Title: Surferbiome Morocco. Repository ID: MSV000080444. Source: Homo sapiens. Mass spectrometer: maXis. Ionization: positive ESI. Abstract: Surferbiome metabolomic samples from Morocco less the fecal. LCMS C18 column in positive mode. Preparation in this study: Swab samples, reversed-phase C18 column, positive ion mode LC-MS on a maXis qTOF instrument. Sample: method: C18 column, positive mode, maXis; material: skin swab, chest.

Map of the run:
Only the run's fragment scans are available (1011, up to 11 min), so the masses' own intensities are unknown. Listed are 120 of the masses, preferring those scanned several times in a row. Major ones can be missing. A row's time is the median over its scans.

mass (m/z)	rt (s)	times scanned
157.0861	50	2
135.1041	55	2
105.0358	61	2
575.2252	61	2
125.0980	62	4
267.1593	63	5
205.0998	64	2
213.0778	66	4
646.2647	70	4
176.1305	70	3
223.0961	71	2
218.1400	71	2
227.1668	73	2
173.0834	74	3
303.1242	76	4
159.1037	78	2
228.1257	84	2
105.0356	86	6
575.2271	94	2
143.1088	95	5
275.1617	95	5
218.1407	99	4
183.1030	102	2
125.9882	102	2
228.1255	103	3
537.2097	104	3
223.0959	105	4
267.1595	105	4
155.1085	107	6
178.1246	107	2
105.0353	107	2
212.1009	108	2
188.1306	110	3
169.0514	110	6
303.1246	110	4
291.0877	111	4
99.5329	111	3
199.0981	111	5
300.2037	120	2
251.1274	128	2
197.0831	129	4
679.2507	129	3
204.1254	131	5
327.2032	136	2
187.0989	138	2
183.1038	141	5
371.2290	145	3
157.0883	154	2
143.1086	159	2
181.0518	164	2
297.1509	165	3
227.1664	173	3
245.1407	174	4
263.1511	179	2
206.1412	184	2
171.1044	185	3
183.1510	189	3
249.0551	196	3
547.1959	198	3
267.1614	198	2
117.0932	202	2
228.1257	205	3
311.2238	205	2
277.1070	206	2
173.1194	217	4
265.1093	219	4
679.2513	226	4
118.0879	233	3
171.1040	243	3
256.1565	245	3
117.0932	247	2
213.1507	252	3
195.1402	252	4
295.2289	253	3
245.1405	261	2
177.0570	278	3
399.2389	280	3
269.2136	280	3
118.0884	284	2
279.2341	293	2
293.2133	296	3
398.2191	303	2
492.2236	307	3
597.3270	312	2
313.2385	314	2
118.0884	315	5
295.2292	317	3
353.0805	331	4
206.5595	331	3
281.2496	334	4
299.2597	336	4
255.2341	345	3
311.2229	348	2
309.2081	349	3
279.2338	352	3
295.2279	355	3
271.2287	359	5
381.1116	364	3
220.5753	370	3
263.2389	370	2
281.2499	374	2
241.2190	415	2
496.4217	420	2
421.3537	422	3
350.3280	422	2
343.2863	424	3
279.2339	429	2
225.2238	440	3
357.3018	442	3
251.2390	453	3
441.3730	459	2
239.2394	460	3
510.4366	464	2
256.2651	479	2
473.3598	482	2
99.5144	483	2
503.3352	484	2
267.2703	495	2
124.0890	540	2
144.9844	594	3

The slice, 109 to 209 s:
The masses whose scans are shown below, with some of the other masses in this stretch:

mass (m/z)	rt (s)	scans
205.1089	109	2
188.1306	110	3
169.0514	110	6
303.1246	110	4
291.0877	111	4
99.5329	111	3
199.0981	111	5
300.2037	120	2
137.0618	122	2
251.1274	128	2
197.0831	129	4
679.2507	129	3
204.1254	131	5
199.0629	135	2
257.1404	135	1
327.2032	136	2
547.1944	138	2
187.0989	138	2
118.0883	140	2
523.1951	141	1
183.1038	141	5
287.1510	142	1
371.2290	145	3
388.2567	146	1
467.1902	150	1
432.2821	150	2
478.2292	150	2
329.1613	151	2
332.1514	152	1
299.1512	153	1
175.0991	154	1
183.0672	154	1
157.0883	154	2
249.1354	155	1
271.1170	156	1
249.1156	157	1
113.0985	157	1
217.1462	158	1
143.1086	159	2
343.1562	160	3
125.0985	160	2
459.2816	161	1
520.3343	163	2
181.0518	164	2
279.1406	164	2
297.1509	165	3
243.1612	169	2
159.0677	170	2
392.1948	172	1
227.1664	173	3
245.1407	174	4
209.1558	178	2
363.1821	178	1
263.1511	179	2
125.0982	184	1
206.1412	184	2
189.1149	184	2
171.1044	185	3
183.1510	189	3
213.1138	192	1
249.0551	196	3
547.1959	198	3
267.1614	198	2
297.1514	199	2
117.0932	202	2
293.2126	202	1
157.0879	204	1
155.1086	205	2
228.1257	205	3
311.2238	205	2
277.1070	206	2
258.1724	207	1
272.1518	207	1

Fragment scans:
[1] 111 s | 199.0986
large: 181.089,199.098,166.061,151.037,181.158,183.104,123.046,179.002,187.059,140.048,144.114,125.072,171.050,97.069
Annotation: Tentative composition C10H15O4+. Much of the strong signal is not assigned to this ion.

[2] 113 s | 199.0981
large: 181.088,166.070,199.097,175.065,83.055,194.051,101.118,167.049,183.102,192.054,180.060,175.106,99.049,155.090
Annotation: Tentative composition C10H15O4+. Much of the strong signal is not assigned to this ion.

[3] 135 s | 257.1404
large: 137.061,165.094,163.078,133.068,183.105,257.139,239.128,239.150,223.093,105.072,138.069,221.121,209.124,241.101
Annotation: Tentative composition C13H21O5+. Much of the strong signal is not assigned to this ion.

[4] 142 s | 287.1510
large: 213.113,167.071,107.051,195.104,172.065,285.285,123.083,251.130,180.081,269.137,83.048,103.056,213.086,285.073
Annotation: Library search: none. Formula candidates: C15H19N4O2+ 0.14. Mass differences fit 2 H2O to 251.130. Small ions: 123.083 C8H11O+.

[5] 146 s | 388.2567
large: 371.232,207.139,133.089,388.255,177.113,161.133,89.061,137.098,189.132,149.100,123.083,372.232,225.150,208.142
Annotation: Composition C16H38NO9+; not identified further. (p = 1.00). Likely class: Organooxygen compounds.
Fragment ions:
89.061 C4H9O2+
123.083 C8H11O+
137.098 C9H13O+
161.133 C12H17+
177.113 C8H17O4+
207.139 C13H19O2+
225.150 C13H21O3+
371.232 C16H35O9+ (loss of NH3)
388.255 C16H38NO9+ (precursor)

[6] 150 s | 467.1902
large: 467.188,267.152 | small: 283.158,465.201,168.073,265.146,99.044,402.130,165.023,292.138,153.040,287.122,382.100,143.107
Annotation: Tentative composition C21H32NaO10+. Another ion of the same compound would help confirm this.

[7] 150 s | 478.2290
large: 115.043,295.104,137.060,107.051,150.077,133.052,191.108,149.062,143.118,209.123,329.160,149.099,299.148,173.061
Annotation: Tentative composition C21H36NO11+. (p = 0.81).
Fragment ions:
107.051 C7H7O+
133.052 C5H9O4+
137.060 C8H9O2+
149.062 C9H9O2+
149.099 C10H13O+
150.077 C5H12NO4+
173.061 C11H9O2+
191.108 C12H15O2+
295.104 C11H19O9+
329.160 C16H25O7+

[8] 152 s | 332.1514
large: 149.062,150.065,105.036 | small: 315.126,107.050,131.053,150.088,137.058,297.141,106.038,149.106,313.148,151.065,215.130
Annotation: Tentatively Diethylene glycol dibenzoate, O=C(OCCOCCOC(=O)c1ccccc1)c1ccccc1 or a related isomer (C18H18O5, [M+NH4]+). (p = 0.53).
Fragment ions:
105.036 C7H5O+
107.050 C7H7O+
149.062 C9H9O2+
315.126 C18H19O5+ (loss of NH3)
Candidates for C18H18O5 [M+NH4]+, with the chance of each:
0.37 Diethylene glycol dibenzoate, O=C(OCCOCCOC(=O)c1ccccc1)c1ccccc1
0.63 other

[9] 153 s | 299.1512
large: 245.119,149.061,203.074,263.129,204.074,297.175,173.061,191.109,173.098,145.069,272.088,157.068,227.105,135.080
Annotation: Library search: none. Formula candidates: C16H19N4O2+ 0.18. Mass differences fit 2 H2O to 263.129, 3 H2O to 245.119.

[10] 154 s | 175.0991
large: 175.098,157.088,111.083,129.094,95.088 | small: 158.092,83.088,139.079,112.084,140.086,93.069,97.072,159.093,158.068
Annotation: Ion C8H15O4+, likely [M+H]+ of C8H14O4; structure open. (p = 0.90).
Fragment ions:
83.088 C6H11+ (loss of C2H4O4)
95.088 C7H11+ (loss of CH4O4)
111.083 C7H11O+ (loss of CH2O2 + H2O)
129.094 C7H13O2+ (loss of CH2O2)
157.088 C8H13O3+ (loss of H2O)
175.098 C8H15O4+ (precursor)

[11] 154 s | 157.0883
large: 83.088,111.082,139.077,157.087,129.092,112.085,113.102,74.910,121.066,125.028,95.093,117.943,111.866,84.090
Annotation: Appears at about the same time as scan 10, and the two masses fit one molecule, C8H14O4, as [M+H]+ there and [M+H-H2O]+ here. That would make the ion C8H13O3+.
Fragment ions:
83.088 C6H11+ (loss of C2H2O3)
111.082 C7H11O+ (loss of CH2O2)
121.066 C8H9O+ (loss of 2 H2O)
129.092 C7H13O2+ (loss of CO)
139.077 C8H11O2+ (loss of H2O)
157.087 C8H13O3+ (precursor)
Candidates for C8H12O3 [M+H]+, with the chance of each:
0.10 3,3,5-trimethyloxane-2,6-dione, CC1CC(C)(C)C(=O)OC1=O
0.90 other

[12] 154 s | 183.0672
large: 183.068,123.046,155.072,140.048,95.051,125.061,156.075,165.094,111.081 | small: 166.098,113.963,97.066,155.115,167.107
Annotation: Composition C9H11O4+; not identified further. (p = 0.99).
Fragment ions:
95.051 C6H7O+ (loss of C3H4O3)
97.066 C6H9O+ (loss of C3H2O3)
111.081 C7H11O+ (loss of C2O3)
123.046 C7H7O2+ (loss of C2H4O2)
125.061 C7H9O2+ (loss of C2H2O2)
155.072 C8H11O3+ (loss of CO)
183.068 C9H11O4+ (precursor)
Candidates for C9H10O4 [M+H]+, with the chance of each:
0.28 Syringaldehyde, COc1cc(C=O)cc(OC)c1O
0.06 2-hydroxy-4,6-dimethoxybenzaldehyde, COc1cc(O)c(C=O)c(OC)c1
0.05 4,5-dihydroxy-2-methoxy-3-methylbenzaldehyde, COc1c(C=O)cc(O)c(O)c1C
0.61 other

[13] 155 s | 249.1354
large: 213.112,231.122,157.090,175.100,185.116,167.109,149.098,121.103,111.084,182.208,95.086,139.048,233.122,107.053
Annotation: Tentative composition C11H21O6+.

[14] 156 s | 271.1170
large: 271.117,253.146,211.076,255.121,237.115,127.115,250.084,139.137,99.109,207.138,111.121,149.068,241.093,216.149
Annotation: Composition C11H20NaO6+; not identified further. Another ion of the same compound would help confirm this. Much of the strong signal is not assigned to this ion.

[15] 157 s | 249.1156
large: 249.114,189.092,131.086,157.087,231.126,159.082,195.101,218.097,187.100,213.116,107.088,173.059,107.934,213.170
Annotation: Tentative composition C14H17O4+. This scan alone may not settle the call.

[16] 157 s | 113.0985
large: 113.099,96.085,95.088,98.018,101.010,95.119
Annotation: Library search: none. No confident formula. Mass differences fit H2O to 95.088. Small ions: 95.088 C7H11+.

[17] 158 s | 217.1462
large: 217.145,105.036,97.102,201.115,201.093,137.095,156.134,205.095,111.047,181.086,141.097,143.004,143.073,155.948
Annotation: Tentative composition C11H21O4+. This scan alone may not settle the call.

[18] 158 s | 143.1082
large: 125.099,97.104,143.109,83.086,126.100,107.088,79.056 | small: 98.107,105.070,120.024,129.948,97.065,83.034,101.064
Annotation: Ion C8H15O2+, likely [M+H]+ of C8H14O2; structure open. This scan alone may not settle the call. (p = 0.91).
Fragment ions:
79.056 C6H7+
83.086 C6H11+ (loss of C2H4O2)
97.065 C6H9O+ (loss of C2H6O)
107.088 C8H11+ (loss of 2 H2O)
125.099 C8H13O+ (loss of H2O)
143.109 C8H15O2+ (precursor)
Candidates for C8H14O2 [M+H]+, with the chance of each:
0.09 gamma-Octanolactone, CCCCC1CCC(=O)O1
0.04 CCCC1CCCC(=O)O1
0.87 other

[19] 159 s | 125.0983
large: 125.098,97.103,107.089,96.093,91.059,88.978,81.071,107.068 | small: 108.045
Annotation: Appears at about the same time as scan 18, and the two masses fit one molecule, C8H14O2, as [M+H]+ there and [M+H-H2O]+ here. That would make the ion C8H13O+.

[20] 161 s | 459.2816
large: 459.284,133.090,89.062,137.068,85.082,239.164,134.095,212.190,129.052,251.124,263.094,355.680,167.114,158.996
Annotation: Composition C20H43O11+; not identified further. This scan alone may not settle the call. Much of the strong signal is not assigned to this ion.

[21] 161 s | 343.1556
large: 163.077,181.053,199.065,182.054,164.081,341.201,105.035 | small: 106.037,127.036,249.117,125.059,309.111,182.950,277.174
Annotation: Composition C20H23O5+; not identified further. This scan alone may not settle the call.

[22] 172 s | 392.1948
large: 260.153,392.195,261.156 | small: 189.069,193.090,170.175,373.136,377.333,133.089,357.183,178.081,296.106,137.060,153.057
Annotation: Ion C18H26N5O5+, likely [M+H]+ of C18H25N5O5; structure open. (p = 0.92).
Fragment ions:
189.069 C10H9N2O2+
260.153 C13H18N5O+
392.195 C18H26N5O5+ (precursor)
Candidates for C18H25N5O5 [M+H]+, with the chance of each:
0.19 CCCCCC(O)c1cnc2c3ncn(C4OC(CO)C(O)C4O)c3ncn12 (in silico)
0.12 CCCCCC(O)C#Cc1nc(N)c2ncn(C3OC(CO)C(O)C3O)c2n1
0.69 other

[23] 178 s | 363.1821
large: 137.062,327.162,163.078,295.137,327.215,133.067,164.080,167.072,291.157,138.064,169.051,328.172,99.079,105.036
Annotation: Tentatively Secoisolariciresinol, COc1cc(CC(CO)C(CO)Cc2ccc(O)c(OC)c2)ccc1O or a related isomer (C20H26O6, [M+H]+). (p = 0.65).
Fragment ions:
105.036 C7H5O+
133.067 C9H9O+
137.062 C8H9O2+
163.078 C10H11O2+
167.072 C9H11O3+
169.051 C8H9O4+
295.137 C19H19O3+
327.162 C20H23O4+ (loss of 2 H2O)
Candidates for C20H26O6 [M+H]+, with the chance of each:
0.32 Secoisolariciresinol, COc1cc(CC(CO)C(CO)Cc2ccc(O)c(OC)c2)ccc1O
0.12 COc1cc(CC(CO)C(CO)Cc2ccc(O)c(CO)c2)ccc1O
0.09 Tetrahydrodehydrodiconiferyl alcohol, COc1cc(CC(CO)c2cc(CCCO)cc(OC)c2O)ccc1O
0.47 other

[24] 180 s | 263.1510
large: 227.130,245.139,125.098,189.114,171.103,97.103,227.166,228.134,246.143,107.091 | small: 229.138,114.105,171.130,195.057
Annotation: Ion C12H23O6+, likely [M+H]+ of C12H22O6; structure open. (p = 0.94). Likely class: Hydroxy acids and derivatives.
Fragment ions:
97.103 C7H13+
125.098 C8H13O+
171.103 C9H15O3+ (loss of C3H8O3)
189.114 C9H17O4+ (loss of C3H6O2)
227.130 C12H19O4+ (loss of 2 H2O)
245.139 C12H21O5+ (loss of H2O)

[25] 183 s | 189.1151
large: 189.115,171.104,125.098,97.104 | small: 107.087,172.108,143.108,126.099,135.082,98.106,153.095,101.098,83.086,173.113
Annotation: [M+H]+ of C9H16O4, probably Azelaic acid, O=C(O)CCCCCCCC(=O)O. (p = 0.71).
Fragment ions:
97.104 C7H13+ (loss of C2H4O4)
107.087 C8H11+
125.098 C8H13O+ (loss of CH2O2 + H2O)
135.082 C9H11O+ (loss of 3 H2O)
143.108 C8H15O2+ (loss of CH2O2)
171.104 C9H15O3+ (loss of H2O)
189.115 C9H17O4+ (precursor)
Candidates for C9H16O4 [M+H]+, with the chance of each:
0.71 Azelaic acid, O=C(O)CCCCCCCC(=O)O
0.29 other

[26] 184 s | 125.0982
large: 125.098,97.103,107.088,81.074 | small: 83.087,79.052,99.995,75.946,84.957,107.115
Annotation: Composition C8H13O+; not identified further. Possibly formed in the source. (p = 1.00).
Fragment ions:
83.087 C6H11+ (loss of C2H2O)
97.103 C7H13+ (loss of CO)
107.088 C8H11+ (loss of H2O)
125.098 C8H13O+ (precursor)

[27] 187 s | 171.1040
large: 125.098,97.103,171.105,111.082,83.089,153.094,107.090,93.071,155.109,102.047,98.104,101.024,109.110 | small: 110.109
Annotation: Appears at about the same time as scan 25, and together they fit one molecule, C9H16O4, as [M+H]+ there and [M+H-H2O]+ here. The ion is then C9H15O3+.
Fragment ions:
93.071 C7H9+ (loss of C2H6O3)
97.103 C7H13+ (loss of C2H2O3)
101.024 C4H5O3+ (loss of C5H10)
111.082 C7H11O+ (loss of C2H4O2)
125.098 C8H13O+ (loss of CH2O2)
171.105 C9H15O3+ (precursor)
Candidates for C9H14O3 [M+H]+, with the chance of each:
0.05 3-butyl-3-methyloxolane-2,5-dione, CCCCC1(C)CC(=O)OC1=O
0.05 3,3,4,4-tetramethyloxane-2,6-dione, CC1(C)CC(=O)OC(=O)C1(C)C
0.03 3-methyl-3-propyloxane-2,6-dione, CCCC1(C)CCC(=O)OC1=O
0.87 other

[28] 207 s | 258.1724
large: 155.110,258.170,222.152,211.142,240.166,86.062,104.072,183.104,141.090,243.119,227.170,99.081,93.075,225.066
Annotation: Tentative composition C13H24NO4+.

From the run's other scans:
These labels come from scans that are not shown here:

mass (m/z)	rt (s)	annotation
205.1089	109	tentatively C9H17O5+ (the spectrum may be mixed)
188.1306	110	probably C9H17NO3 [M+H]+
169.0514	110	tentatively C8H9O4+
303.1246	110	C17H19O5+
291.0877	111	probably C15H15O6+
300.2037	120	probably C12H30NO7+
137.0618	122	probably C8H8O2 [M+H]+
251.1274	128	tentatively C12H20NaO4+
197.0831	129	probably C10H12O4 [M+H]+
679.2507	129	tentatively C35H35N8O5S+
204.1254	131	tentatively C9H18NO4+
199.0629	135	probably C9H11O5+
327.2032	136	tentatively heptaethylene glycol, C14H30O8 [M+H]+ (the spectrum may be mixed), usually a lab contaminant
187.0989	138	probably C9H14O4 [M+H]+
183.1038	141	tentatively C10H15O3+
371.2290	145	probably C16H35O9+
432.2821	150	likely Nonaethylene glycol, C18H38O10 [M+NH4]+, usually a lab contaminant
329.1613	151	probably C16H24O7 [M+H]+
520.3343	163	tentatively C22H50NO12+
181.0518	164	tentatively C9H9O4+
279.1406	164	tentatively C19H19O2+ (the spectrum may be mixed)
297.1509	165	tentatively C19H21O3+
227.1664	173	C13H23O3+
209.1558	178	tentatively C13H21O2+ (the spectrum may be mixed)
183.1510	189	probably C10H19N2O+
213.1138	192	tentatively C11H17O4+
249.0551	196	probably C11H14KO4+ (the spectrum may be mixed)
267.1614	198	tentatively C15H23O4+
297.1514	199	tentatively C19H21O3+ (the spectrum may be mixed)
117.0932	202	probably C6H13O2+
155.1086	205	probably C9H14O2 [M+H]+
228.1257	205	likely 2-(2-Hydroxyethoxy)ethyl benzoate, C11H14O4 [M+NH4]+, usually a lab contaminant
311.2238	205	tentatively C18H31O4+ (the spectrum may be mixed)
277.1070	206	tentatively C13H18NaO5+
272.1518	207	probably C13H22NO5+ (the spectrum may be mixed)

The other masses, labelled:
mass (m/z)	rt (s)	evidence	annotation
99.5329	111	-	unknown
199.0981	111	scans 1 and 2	tentatively C10H15O4+ (the spectrum may be mixed)
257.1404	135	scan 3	tentatively C13H21O5+ (the spectrum may be mixed)
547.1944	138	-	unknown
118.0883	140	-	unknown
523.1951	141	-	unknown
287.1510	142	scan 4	unknown
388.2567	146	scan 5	C16H38NO9+
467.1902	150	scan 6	tentatively C21H32NaO10+
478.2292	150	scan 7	tentatively C21H36NO11+
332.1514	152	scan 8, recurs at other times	tentatively Diethylene glycol dibenzoate or an isomer, C18H18O5 [M+NH4]+, usually a lab contaminant (perhaps background, or a peak's tail)
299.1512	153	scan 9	unknown
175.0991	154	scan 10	probably C8H14O4 [M+H]+
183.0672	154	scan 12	C9H11O4+
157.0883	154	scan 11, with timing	probably [M+H-H2O]+ of the molecule that gives 175.0991 (C8H14O4)
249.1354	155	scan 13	tentatively C11H21O6+
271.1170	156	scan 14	probably C11H20NaO6+ (the spectrum may be mixed)
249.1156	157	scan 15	tentatively C14H17O4+
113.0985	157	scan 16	unknown
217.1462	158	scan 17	tentatively C11H21O4+
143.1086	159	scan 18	probably C8H14O2 [M+H]+
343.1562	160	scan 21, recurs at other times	probably C20H23O5+ (perhaps background, or a peak's tail)
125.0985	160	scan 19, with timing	probably [M+H-H2O]+ of the molecule that gives 143.1086 (C8H14O2)
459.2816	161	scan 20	probably C20H43O11+ (the spectrum may be mixed)
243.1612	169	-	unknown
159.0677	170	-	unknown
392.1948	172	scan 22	probably C18H25N5O5 [M+H]+
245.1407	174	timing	probably [M+H-H2O]+ of the molecule that gives 263.1511 (C12H22O6)
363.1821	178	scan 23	tentatively Secoisolariciresinol or an isomer, C20H26O6 [M+H]+
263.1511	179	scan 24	probably C12H22O6 [M+H]+
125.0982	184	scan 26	C8H13O+
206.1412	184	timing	probably [M+NH4]+ of the molecule that gives 189.1149 (likely Azelaic acid)
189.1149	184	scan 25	likely Azelaic acid, C9H16O4 [M+H]+
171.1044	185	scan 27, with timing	probably [M+H-H2O]+ of the molecule that gives 189.1149 (likely Azelaic acid)
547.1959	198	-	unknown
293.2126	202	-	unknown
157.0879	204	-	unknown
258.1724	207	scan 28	tentatively C13H24NO4+

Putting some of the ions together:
- At 154 s, 2 masses probably come from one molecule, C8H14O4: 175.0991 [M+H]+ and 157.0883 [M+H-H2O]+.
- At 159 s, 2 masses probably come from one molecule, C8H14O2: 143.1086 [M+H]+ and 125.0985 [M+H-H2O]+.
- At 179 s, 2 masses probably come from one molecule, C12H22O6: 263.1511 [M+H]+ and 245.1407 [M+H-H2O]+.
- At 184 s, 3 masses probably come from one molecule, likely Azelaic acid (C9H16O4): 189.1149 [M+H]+, 206.1412 [M+NH4]+ and 171.1044 [M+H-H2O]+.